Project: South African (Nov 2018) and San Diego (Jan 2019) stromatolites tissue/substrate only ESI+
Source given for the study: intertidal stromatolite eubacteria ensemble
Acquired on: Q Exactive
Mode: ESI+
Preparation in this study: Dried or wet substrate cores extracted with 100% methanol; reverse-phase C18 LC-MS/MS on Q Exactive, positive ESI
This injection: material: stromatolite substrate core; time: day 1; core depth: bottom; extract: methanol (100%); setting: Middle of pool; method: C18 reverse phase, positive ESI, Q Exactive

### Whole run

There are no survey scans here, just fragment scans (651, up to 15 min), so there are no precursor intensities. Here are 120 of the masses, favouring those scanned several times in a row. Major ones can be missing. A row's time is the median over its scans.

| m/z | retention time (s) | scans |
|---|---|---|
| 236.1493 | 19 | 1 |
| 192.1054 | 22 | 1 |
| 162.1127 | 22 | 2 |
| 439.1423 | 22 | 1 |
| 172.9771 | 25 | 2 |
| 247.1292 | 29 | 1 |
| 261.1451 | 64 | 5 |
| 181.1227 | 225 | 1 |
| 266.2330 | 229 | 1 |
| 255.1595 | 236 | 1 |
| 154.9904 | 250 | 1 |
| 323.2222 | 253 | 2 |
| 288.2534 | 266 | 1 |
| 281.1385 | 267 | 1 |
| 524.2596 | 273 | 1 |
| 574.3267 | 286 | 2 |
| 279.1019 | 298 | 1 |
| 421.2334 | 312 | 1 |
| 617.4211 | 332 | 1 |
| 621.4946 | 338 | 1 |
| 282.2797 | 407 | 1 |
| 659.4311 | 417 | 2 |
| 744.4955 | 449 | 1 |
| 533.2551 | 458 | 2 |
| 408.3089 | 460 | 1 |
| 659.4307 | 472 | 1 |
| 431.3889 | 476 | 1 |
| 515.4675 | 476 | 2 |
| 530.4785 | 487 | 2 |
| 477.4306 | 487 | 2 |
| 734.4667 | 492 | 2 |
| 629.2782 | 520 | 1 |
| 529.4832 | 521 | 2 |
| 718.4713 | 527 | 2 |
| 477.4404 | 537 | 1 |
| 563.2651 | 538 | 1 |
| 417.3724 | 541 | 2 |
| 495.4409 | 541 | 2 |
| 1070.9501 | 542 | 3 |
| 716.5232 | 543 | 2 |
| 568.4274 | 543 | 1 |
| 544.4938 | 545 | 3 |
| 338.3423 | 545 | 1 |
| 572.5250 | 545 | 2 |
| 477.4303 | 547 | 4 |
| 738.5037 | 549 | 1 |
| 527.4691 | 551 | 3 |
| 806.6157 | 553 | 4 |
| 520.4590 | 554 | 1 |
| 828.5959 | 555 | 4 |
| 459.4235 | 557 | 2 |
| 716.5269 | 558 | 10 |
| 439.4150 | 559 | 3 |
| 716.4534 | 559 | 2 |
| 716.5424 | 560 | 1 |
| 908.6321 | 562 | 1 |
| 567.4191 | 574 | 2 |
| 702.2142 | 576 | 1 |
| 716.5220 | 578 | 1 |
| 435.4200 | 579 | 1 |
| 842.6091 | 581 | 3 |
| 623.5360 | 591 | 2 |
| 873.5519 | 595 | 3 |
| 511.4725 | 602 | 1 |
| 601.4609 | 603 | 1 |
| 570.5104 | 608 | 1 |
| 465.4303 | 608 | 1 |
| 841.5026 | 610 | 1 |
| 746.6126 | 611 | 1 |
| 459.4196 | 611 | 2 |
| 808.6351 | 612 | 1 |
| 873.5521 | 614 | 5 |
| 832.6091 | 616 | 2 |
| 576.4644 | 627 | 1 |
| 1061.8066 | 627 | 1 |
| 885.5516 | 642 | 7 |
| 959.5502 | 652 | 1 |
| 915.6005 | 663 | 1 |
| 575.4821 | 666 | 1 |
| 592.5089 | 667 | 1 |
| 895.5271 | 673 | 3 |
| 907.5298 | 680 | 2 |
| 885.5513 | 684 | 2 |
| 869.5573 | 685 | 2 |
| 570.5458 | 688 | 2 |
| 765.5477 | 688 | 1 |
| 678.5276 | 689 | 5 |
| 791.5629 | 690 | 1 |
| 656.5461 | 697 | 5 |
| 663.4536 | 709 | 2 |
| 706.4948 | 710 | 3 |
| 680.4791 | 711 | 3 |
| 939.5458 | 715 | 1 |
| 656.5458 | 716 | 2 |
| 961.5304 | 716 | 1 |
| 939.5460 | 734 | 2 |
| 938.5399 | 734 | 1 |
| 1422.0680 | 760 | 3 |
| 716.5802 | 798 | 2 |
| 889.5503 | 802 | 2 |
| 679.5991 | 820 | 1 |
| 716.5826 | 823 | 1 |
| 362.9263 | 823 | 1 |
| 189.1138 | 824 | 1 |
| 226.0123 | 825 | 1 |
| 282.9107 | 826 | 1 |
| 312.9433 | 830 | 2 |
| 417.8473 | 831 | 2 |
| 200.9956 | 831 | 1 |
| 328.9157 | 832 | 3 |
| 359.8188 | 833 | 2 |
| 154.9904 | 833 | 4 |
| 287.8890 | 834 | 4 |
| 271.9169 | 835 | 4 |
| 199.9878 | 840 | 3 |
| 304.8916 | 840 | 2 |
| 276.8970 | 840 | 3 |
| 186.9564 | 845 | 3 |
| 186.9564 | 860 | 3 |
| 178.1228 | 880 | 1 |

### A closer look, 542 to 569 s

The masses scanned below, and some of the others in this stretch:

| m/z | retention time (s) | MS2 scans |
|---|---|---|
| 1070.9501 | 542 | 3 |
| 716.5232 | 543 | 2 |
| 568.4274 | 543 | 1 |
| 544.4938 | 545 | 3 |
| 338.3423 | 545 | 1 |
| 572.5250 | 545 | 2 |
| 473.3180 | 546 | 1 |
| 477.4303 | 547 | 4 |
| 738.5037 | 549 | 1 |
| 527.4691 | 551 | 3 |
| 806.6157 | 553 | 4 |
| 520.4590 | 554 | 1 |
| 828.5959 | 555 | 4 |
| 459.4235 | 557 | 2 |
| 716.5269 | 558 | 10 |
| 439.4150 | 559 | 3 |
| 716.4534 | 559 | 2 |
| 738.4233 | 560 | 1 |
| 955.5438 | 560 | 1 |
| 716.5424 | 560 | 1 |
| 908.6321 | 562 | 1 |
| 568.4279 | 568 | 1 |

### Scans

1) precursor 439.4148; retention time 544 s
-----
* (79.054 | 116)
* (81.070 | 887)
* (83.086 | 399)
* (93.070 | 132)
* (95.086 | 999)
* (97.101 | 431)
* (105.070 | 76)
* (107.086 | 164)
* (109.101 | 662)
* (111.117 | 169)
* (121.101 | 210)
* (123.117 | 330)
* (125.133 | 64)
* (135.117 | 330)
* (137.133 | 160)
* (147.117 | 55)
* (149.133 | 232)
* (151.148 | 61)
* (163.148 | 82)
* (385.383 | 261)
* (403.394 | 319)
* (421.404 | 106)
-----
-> Ion formula C28H55O3+; adduct and structure open. Confidence 1.00.
Peak assignments:
- m/z 421.404 C28H53O2+ (H2O lost)
- m/z 403.394 C28H51O+ (2 H2O lost)
- m/z 385.383 C28H49+ (3 H2O lost)
- m/z 163.148 C12H19+
- m/z 151.148 C11H19+
- m/z 149.133 C11H17+
- m/z 147.117 C11H15+
- m/z 137.133 C10H17+
- m/z 135.117 C10H15+
- m/z 125.133 C9H17+
- m/z 123.117 C9H15+
- m/z 121.101 C9H13+
- m/z 111.117 C8H15+
- m/z 109.101 C8H13+
- m/z 107.086 C8H11+
- m/z 105.070 C8H9+
- m/z 97.101 C7H13+
- m/z 95.086 C7H11+
- m/z 93.070 C7H9+
- m/z 83.086 C6H11+
- m/z 81.070 C6H9+
- m/z 79.054 C6H7+

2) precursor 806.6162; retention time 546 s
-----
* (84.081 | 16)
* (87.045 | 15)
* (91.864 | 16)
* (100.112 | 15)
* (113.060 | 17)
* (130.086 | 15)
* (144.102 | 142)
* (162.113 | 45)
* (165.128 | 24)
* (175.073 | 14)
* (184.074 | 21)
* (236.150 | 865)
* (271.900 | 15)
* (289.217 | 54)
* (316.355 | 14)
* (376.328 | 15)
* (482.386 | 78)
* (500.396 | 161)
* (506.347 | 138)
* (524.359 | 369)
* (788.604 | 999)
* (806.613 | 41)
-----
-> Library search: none. Formula: undetermined. Losses from the precursor: H2O to 788.604. Small ions: 144.102 C7H14NO2+.

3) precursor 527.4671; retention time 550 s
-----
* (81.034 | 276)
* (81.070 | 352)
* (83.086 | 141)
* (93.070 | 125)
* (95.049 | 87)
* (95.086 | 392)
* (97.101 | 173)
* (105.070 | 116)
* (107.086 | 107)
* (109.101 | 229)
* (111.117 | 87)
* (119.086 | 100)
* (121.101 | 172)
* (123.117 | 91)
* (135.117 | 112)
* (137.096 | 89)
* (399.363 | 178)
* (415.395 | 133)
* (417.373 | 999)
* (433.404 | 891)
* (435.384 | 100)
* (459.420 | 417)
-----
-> C32H63O5+; most likely C32H62O5 as [M+H]+. No structure assigned. A better scan would help confirm this. Confidence 0.70.
Peak assignments:
- m/z 459.420 C31H55O2+
- m/z 433.404 C29H53O2+
- m/z 415.395 C29H51O+
- m/z 137.096 C9H13O+
- m/z 135.117 C10H15+
- m/z 123.117 C9H15+
- m/z 121.101 C9H13+
- m/z 119.086 C9H11+
- m/z 111.117 C8H15+
- m/z 109.101 C8H13+
- m/z 107.086 C8H11+
- m/z 105.070 C8H9+
- m/z 97.101 C7H13+
- m/z 95.086 C7H11+
- m/z 95.049 C6H7O+
- m/z 93.070 C7H9+
- m/z 83.086 C6H11+
- m/z 81.070 C6H9+
- m/z 81.034 C5H5O+

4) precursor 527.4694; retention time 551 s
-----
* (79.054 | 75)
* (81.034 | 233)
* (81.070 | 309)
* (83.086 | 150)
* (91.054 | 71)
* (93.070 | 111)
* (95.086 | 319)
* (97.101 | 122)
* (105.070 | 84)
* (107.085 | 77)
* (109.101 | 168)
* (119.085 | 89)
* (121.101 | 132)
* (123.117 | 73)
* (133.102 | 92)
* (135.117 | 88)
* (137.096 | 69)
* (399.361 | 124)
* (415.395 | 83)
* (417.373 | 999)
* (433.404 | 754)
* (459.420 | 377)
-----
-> Tentative composition C32H63O5+. A better scan would help confirm this. Confidence 0.72.
Peak assignments:
- m/z 459.420 C31H55O2+
- m/z 433.404 C29H53O2+
- m/z 415.395 C29H51O+
- m/z 137.096 C9H13O+
- m/z 135.117 C10H15+
- m/z 133.102 C10H13+
- m/z 123.117 C9H15+
- m/z 121.101 C9H13+
- m/z 119.085 C9H11+
- m/z 109.101 C8H13+
- m/z 107.085 C8H11+
- m/z 105.070 C8H9+
- m/z 97.101 C7H13+
- m/z 95.086 C7H11+
- m/z 93.070 C7H9+
- m/z 91.054 C7H7+
- m/z 83.086 C6H11+
- m/z 81.070 C6H9+
- m/z 81.034 C5H5O+
- m/z 79.054 C6H7+

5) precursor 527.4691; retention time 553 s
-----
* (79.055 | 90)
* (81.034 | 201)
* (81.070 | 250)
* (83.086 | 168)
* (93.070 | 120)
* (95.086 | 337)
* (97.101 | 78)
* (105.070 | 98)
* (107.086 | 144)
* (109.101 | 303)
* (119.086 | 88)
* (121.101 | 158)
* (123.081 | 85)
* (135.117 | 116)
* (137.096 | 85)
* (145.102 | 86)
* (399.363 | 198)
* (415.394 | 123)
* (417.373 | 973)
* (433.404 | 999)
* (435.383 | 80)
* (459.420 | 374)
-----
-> Tentative composition C32H63O5+. A better scan would help confirm this. Confidence 0.72.
Peak assignments:
- m/z 459.420 C31H55O2+
- m/z 433.404 C29H53O2+
- m/z 415.394 C29H51O+
- m/z 145.102 C11H13+
- m/z 137.096 C9H13O+
- m/z 135.117 C10H15+
- m/z 123.081 C8H11O+
- m/z 121.101 C9H13+
- m/z 119.086 C9H11+
- m/z 109.101 C8H13+
- m/z 107.086 C8H11+
- m/z 105.070 C8H9+
- m/z 97.101 C7H13+
- m/z 95.086 C7H11+
- m/z 93.070 C7H9+
- m/z 83.086 C6H11+
- m/z 81.070 C6H9+
- m/z 81.034 C5H5O+
- m/z 79.055 C6H7+

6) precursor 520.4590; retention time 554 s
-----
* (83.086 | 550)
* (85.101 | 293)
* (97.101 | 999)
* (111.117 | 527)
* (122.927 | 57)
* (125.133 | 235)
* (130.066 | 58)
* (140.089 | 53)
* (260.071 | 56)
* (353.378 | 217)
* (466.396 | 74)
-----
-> C29H62NO6+; most likely C29H58O6 as [M+NH4]+. No structure assigned. Confidence 0.93.
Peak assignments:
- m/z 353.378 C24H49O+
- m/z 125.133 C9H17+
- m/z 111.117 C8H15+
- m/z 97.101 C7H13+
- m/z 85.101 C6H13+
- m/z 83.086 C6H11+

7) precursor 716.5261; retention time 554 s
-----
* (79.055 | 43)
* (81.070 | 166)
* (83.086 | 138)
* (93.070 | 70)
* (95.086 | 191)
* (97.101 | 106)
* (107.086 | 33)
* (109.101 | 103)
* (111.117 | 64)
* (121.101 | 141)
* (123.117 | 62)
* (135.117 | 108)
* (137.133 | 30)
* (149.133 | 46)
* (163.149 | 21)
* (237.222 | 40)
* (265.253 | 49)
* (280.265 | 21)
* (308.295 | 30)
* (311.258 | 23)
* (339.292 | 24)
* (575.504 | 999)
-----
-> PE 34:2, C39H74NO8P, [M+H]+; phosphatidylethanolamine by its class-specific fragments.
Peak assignments:
- m/z 575.504 C37H67O4+
- m/z 265.253 C18H33O+
- m/z 149.133 C11H17+
- m/z 135.117 C10H15+
- m/z 123.117 C9H15+
- m/z 121.101 C9H13+
- m/z 111.117 C8H15+
- m/z 109.101 C8H13+
- m/z 97.101 C7H13+
- m/z 95.086 C7H11+
- m/z 93.070 C7H9+
- m/z 83.086 C6H11+
- m/z 81.070 C6H9+
- m/z 79.055 C6H7+

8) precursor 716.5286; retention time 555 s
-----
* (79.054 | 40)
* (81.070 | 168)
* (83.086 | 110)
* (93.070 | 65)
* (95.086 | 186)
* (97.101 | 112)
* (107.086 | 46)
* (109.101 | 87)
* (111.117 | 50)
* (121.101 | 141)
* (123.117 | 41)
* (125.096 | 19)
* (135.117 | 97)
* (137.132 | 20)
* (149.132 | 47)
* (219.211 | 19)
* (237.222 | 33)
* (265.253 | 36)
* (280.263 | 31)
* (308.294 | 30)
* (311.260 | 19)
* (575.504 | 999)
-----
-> Ion formula C39H75NO8P+; adduct and structure open. Confidence 1.00.
Peak assignments:
- m/z 575.504 C37H67O4+
- m/z 149.132 C11H17+
- m/z 135.117 C10H15+
- m/z 123.117 C9H15+
- m/z 121.101 C9H13+
- m/z 111.117 C8H15+
- m/z 109.101 C8H13+
- m/z 107.086 C8H11+
- m/z 97.101 C7H13+
- m/z 95.086 C7H11+
- m/z 93.070 C7H9+
- m/z 83.086 C6H11+
- m/z 81.070 C6H9+

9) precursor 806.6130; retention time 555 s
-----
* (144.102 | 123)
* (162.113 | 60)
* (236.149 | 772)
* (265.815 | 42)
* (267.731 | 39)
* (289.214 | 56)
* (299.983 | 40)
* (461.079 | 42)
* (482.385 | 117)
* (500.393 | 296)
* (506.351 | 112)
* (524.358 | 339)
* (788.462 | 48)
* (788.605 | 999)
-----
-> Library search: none. Formula: undetermined. Losses from the precursor: H2O to 788.605. Small ions: 162.113 C7H16NO3+.

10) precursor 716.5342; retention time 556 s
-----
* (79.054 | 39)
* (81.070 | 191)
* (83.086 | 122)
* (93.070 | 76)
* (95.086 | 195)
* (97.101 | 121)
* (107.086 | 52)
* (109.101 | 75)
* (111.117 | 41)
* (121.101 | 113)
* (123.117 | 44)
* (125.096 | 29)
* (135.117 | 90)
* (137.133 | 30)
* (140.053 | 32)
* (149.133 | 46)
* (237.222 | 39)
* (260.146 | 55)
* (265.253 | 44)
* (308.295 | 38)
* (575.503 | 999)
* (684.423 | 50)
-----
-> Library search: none. Candidate ion formulas, none certain: C39H74NO10+, score 0.20. Small ions: 135.117 C10H15+, 121.101 C9H13+, 109.101 C8H13+, 107.086 C8H11+, 97.101 C7H13+, 95.086 C7H11+, 93.070 C7H9+, 83.086 C6H11+, 81.070 C6H9+.

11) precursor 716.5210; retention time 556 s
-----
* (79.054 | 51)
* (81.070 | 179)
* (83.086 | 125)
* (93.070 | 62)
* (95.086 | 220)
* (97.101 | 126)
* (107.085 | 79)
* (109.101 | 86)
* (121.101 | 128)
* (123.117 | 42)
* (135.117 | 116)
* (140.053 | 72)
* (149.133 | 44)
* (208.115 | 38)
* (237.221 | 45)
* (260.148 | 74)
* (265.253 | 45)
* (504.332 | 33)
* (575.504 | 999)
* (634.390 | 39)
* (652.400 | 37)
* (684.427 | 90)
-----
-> PE 34:2, C39H74NO8P, [M+H]+; phosphatidylethanolamine by its class-specific fragments.
Peak assignments:
- m/z 575.504 C37H67O4+
- m/z 265.253 C18H33O+
- m/z 237.221 C16H29O+
- m/z 149.133 C11H17+
- m/z 135.117 C10H15+
- m/z 123.117 C9H15+
- m/z 121.101 C9H13+
- m/z 109.101 C8H13+
- m/z 107.085 C8H11+
- m/z 97.101 C7H13+
- m/z 95.086 C7H11+
- m/z 93.070 C7H9+
- m/z 83.086 C6H11+
- m/z 81.070 C6H9+
- m/z 79.054 C6H7+

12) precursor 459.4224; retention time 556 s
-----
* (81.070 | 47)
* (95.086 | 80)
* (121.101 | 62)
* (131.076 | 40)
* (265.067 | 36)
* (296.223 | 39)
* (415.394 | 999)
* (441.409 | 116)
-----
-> Tentative composition C31H55O2+. A better scan would help confirm this. Confidence 0.66.
Peak assignments:
- m/z 441.409 C31H53O+ (H2O lost)
- m/z 415.394 C29H51O+ (C2H4O lost)
- m/z 121.101 C9H13+
- m/z 95.086 C7H11+
- m/z 81.070 C6H9+

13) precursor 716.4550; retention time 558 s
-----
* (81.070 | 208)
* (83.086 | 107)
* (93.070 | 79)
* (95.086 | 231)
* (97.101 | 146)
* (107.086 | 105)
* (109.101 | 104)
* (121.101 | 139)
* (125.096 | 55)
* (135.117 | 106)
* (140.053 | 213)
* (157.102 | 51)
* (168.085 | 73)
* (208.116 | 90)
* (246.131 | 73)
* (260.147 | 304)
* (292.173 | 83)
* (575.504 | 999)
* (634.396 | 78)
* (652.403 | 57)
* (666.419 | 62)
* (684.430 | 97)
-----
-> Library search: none. Formula: undetermined. Small ions: 157.102 C12H13+, 135.117 C10H15+, 125.096 C8H13O+, 121.101 C9H13+, 109.101 C8H13+, 107.086 C8H11+, 97.101 C7H13+, 95.086 C7H11+, 93.070 C7H9+, 83.086 C6H11+, 81.070 C6H9+.

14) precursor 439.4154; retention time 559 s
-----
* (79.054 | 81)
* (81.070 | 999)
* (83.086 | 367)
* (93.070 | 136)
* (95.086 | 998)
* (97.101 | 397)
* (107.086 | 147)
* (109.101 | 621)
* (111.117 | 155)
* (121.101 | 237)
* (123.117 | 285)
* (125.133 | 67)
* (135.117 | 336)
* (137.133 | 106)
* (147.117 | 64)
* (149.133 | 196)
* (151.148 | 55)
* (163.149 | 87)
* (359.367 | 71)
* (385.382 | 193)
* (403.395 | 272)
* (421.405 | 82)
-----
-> Ion formula C28H55O3+; adduct and structure open. Confidence 1.00.
Peak assignments:
- m/z 421.405 C28H53O2+ (H2O lost)
- m/z 403.395 C28H51O+ (2 H2O lost)
- m/z 385.382 C28H49+ (3 H2O lost)
- m/z 359.367 C26H47+
- m/z 163.149 C12H19+
- m/z 151.148 C11H19+
- m/z 149.133 C11H17+
- m/z 147.117 C11H15+
- m/z 137.133 C10H17+
- m/z 135.117 C10H15+
- m/z 125.133 C9H17+
- m/z 123.117 C9H15+
- m/z 121.101 C9H13+
- m/z 111.117 C8H15+
- m/z 109.101 C8H13+
- m/z 107.086 C8H11+
- m/z 97.101 C7H13+
- m/z 95.086 C7H11+
- m/z 93.070 C7H9+
- m/z 83.086 C6H11+
- m/z 81.070 C6H9+
- m/z 79.054 C6H7+

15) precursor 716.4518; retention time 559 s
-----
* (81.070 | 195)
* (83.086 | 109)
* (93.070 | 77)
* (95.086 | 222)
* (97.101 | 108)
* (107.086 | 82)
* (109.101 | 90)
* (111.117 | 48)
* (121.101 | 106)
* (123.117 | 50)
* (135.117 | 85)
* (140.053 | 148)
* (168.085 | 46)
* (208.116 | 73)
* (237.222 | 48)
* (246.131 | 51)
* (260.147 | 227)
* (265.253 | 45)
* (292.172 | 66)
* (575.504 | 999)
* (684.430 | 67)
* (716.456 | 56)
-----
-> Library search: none. Formula: undetermined. Small ions: 135.117 C10H15+, 123.117 C9H15+, 121.101 C9H13+, 109.101 C8H13+, 107.086 C8H11+, 97.101 C7H13+, 95.086 C7H11+, 93.070 C7H9+, 83.086 C6H11+, 81.070 C6H9+.

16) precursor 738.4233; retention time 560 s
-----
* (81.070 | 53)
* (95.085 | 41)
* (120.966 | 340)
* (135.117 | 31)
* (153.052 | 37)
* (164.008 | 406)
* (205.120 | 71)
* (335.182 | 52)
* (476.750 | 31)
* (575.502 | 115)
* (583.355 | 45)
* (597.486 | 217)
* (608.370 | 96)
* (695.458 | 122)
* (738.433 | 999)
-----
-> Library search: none. Formula: undetermined. Small ions: 135.117 C10H15+, 95.085 C7H11+, 81.070 C6H9+.

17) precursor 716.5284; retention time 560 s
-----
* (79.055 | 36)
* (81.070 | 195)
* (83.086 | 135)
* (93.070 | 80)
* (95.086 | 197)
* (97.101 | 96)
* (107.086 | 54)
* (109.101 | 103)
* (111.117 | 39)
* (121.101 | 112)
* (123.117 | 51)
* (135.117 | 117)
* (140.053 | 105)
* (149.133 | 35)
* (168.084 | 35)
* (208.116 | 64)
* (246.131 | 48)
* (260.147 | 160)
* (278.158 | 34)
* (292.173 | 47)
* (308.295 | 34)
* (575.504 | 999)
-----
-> Ion formula C39H75NO8P+; adduct and structure open. Confidence 1.00.
Peak assignments:
- m/z 575.504 C37H67O4+
- m/z 135.117 C10H15+
- m/z 123.117 C9H15+
- m/z 121.101 C9H13+
- m/z 109.101 C8H13+
- m/z 107.086 C8H11+
- m/z 97.101 C7H13+
- m/z 95.086 C7H11+
- m/z 93.070 C7H9+
- m/z 83.086 C6H11+
- m/z 81.070 C6H9+

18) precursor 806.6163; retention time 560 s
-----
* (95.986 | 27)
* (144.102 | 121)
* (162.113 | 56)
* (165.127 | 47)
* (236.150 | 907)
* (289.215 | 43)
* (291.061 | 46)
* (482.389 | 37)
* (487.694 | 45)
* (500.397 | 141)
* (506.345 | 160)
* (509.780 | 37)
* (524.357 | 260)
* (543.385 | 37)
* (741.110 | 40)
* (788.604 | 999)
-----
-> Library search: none. Formula: undetermined. Losses from the precursor: H2O to 788.604. Small ions: 144.102 C7H14NO2+.

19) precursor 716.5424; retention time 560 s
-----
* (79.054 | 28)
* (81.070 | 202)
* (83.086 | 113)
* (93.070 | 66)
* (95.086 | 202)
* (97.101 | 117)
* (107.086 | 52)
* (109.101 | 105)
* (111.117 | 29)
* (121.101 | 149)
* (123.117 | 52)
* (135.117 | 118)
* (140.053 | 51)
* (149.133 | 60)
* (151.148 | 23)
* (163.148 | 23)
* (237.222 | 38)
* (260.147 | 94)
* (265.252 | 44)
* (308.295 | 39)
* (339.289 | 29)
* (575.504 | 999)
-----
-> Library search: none. Formula: undetermined. Small ions: 149.133 C11H17+, 135.117 C10H15+, 123.117 C9H15+, 121.101 C9H13+, 109.101 C8H13+, 107.086 C8H11+, 97.101 C7H13+, 95.086 C7H11+, 93.070 C7H9+, 83.086 C6H11+, 81.070 C6H9+.

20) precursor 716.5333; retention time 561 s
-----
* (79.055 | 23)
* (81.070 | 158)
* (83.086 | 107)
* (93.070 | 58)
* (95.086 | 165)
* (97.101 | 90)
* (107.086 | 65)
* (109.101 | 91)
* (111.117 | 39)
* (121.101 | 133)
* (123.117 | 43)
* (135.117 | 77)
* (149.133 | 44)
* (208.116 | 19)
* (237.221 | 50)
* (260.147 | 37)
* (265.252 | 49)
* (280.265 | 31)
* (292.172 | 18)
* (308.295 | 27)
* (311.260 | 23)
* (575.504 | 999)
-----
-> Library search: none. Candidate ion formulas, none certain: C39H74NO10+, score 0.48. Small ions: 135.117 C10H15+, 121.101 C9H13+, 109.101 C8H13+, 107.086 C8H11+, 97.101 C7H13+, 95.086 C7H11+, 93.070 C7H9+, 83.086 C6H11+, 81.070 C6H9+.

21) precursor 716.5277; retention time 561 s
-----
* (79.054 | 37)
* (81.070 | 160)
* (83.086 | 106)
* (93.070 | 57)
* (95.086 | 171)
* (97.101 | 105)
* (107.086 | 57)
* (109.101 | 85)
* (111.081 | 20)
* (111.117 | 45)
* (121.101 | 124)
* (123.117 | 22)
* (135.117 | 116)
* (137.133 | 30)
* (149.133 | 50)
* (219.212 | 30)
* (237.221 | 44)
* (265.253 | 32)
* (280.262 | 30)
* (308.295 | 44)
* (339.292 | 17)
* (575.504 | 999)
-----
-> Ion formula C39H75NO8P+; adduct and structure open. Confidence 1.00.
Peak assignments:
- m/z 575.504 C37H67O4+
- m/z 308.295 C20H38NO+
- m/z 237.221 C16H29O+
- m/z 149.133 C11H17+
- m/z 135.117 C10H15+
- m/z 121.101 C9H13+
- m/z 111.117 C8H15+
- m/z 109.101 C8H13+
- m/z 107.086 C8H11+
- m/z 97.101 C7H13+
- m/z 95.086 C7H11+
- m/z 93.070 C7H9+
- m/z 83.086 C6H11+
- m/z 81.070 C6H9+

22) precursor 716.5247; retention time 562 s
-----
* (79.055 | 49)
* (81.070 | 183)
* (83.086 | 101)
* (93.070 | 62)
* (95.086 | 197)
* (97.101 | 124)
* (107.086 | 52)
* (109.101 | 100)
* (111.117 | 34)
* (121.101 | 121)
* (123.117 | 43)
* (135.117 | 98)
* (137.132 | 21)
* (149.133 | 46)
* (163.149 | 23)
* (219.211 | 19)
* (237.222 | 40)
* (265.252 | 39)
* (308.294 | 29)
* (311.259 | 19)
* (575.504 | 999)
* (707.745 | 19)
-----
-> PE 34:2, C39H74NO8P, [M+H]+; phosphatidylethanolamine by its class-specific fragments.
Peak assignments:
- m/z 575.504 C37H67O4+
- m/z 149.133 C11H17+
- m/z 135.117 C10H15+
- m/z 123.117 C9H15+
- m/z 121.101 C9H13+
- m/z 109.101 C8H13+
- m/z 107.086 C8H11+
- m/z 97.101 C7H13+
- m/z 95.086 C7H11+
- m/z 93.070 C7H9+
- m/z 83.086 C6H11+
- m/z 81.070 C6H9+
- m/z 79.055 C6H7+

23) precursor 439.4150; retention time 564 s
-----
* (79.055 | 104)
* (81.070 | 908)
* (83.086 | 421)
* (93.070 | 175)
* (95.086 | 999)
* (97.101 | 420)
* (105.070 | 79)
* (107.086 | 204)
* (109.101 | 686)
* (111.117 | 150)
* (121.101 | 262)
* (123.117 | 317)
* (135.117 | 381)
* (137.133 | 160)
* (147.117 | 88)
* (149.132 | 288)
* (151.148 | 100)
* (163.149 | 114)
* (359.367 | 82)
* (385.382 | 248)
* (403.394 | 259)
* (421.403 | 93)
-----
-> Ion formula C28H55O3+; adduct and structure open. Confidence 1.00.
Peak assignments:
- m/z 421.403 C28H53O2+ (H2O lost)
- m/z 403.394 C28H51O+ (2 H2O lost)
- m/z 385.382 C28H49+ (3 H2O lost)
- m/z 359.367 C26H47+
- m/z 163.149 C12H19+
- m/z 151.148 C11H19+
- m/z 149.132 C11H17+
- m/z 147.117 C11H15+
- m/z 137.133 C10H17+
- m/z 135.117 C10H15+
- m/z 123.117 C9H15+
- m/z 121.101 C9H13+
- m/z 111.117 C8H15+
- m/z 109.101 C8H13+
- m/z 107.086 C8H11+
- m/z 105.070 C8H9+
- m/z 97.101 C7H13+
- m/z 95.086 C7H11+
- m/z 93.070 C7H9+
- m/z 83.086 C6H11+
- m/z 81.070 C6H9+
- m/z 79.055 C6H7+

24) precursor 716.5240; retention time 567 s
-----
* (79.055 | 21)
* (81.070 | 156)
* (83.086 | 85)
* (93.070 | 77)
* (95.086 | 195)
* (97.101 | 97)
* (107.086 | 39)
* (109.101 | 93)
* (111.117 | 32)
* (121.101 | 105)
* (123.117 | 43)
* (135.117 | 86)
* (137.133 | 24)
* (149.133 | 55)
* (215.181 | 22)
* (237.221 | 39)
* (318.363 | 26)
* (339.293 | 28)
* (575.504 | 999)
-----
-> phosphatidylethanolamine; PE 34:2; C39H74NO8P; [M+H]+. Sum composition; the individual chains are not resolved.
Peak assignments:
- m/z 575.504 C37H67O4+
- m/z 149.133 C11H17+
- m/z 135.117 C10H15+
- m/z 123.117 C9H15+
- m/z 121.101 C9H13+
- m/z 109.101 C8H13+
- m/z 97.101 C7H13+
- m/z 95.086 C7H11+
- m/z 93.070 C7H9+
- m/z 83.086 C6H11+
- m/z 81.070 C6H9+

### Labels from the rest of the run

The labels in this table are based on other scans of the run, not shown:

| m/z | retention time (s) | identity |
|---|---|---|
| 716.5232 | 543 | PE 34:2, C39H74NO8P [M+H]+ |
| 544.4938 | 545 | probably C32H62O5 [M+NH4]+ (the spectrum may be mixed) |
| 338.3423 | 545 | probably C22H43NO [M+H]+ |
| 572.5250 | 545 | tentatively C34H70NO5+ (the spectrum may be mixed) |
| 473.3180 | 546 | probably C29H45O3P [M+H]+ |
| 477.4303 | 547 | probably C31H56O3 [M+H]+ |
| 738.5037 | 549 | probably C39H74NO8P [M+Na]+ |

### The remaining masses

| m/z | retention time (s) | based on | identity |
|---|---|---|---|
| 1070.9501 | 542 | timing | probably [2M+NH4]+ of the molecule that gives 544.4938 (C32H62O5) |
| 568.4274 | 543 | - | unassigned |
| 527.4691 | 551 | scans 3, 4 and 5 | probably C32H62O5 [M+H]+ |
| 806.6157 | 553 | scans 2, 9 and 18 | unassigned |
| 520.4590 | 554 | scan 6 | probably C29H58O6 [M+NH4]+ |
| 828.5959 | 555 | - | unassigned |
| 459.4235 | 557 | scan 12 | tentatively C31H55O2+ |
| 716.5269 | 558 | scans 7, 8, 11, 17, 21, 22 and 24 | PE 34:2, C39H74NO8P [M+H]+ |
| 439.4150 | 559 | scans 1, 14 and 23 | C28H55O3+ |
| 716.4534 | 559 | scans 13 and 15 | unassigned |
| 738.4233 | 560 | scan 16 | unassigned |
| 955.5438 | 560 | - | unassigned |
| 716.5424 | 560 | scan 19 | unassigned |
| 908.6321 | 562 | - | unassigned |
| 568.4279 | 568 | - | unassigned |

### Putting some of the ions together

- At 545 s, 2 masses probably come from one molecule, C32H62O5: 544.4938 [M+NH4]+ and 1070.9501 [2M+NH4]+.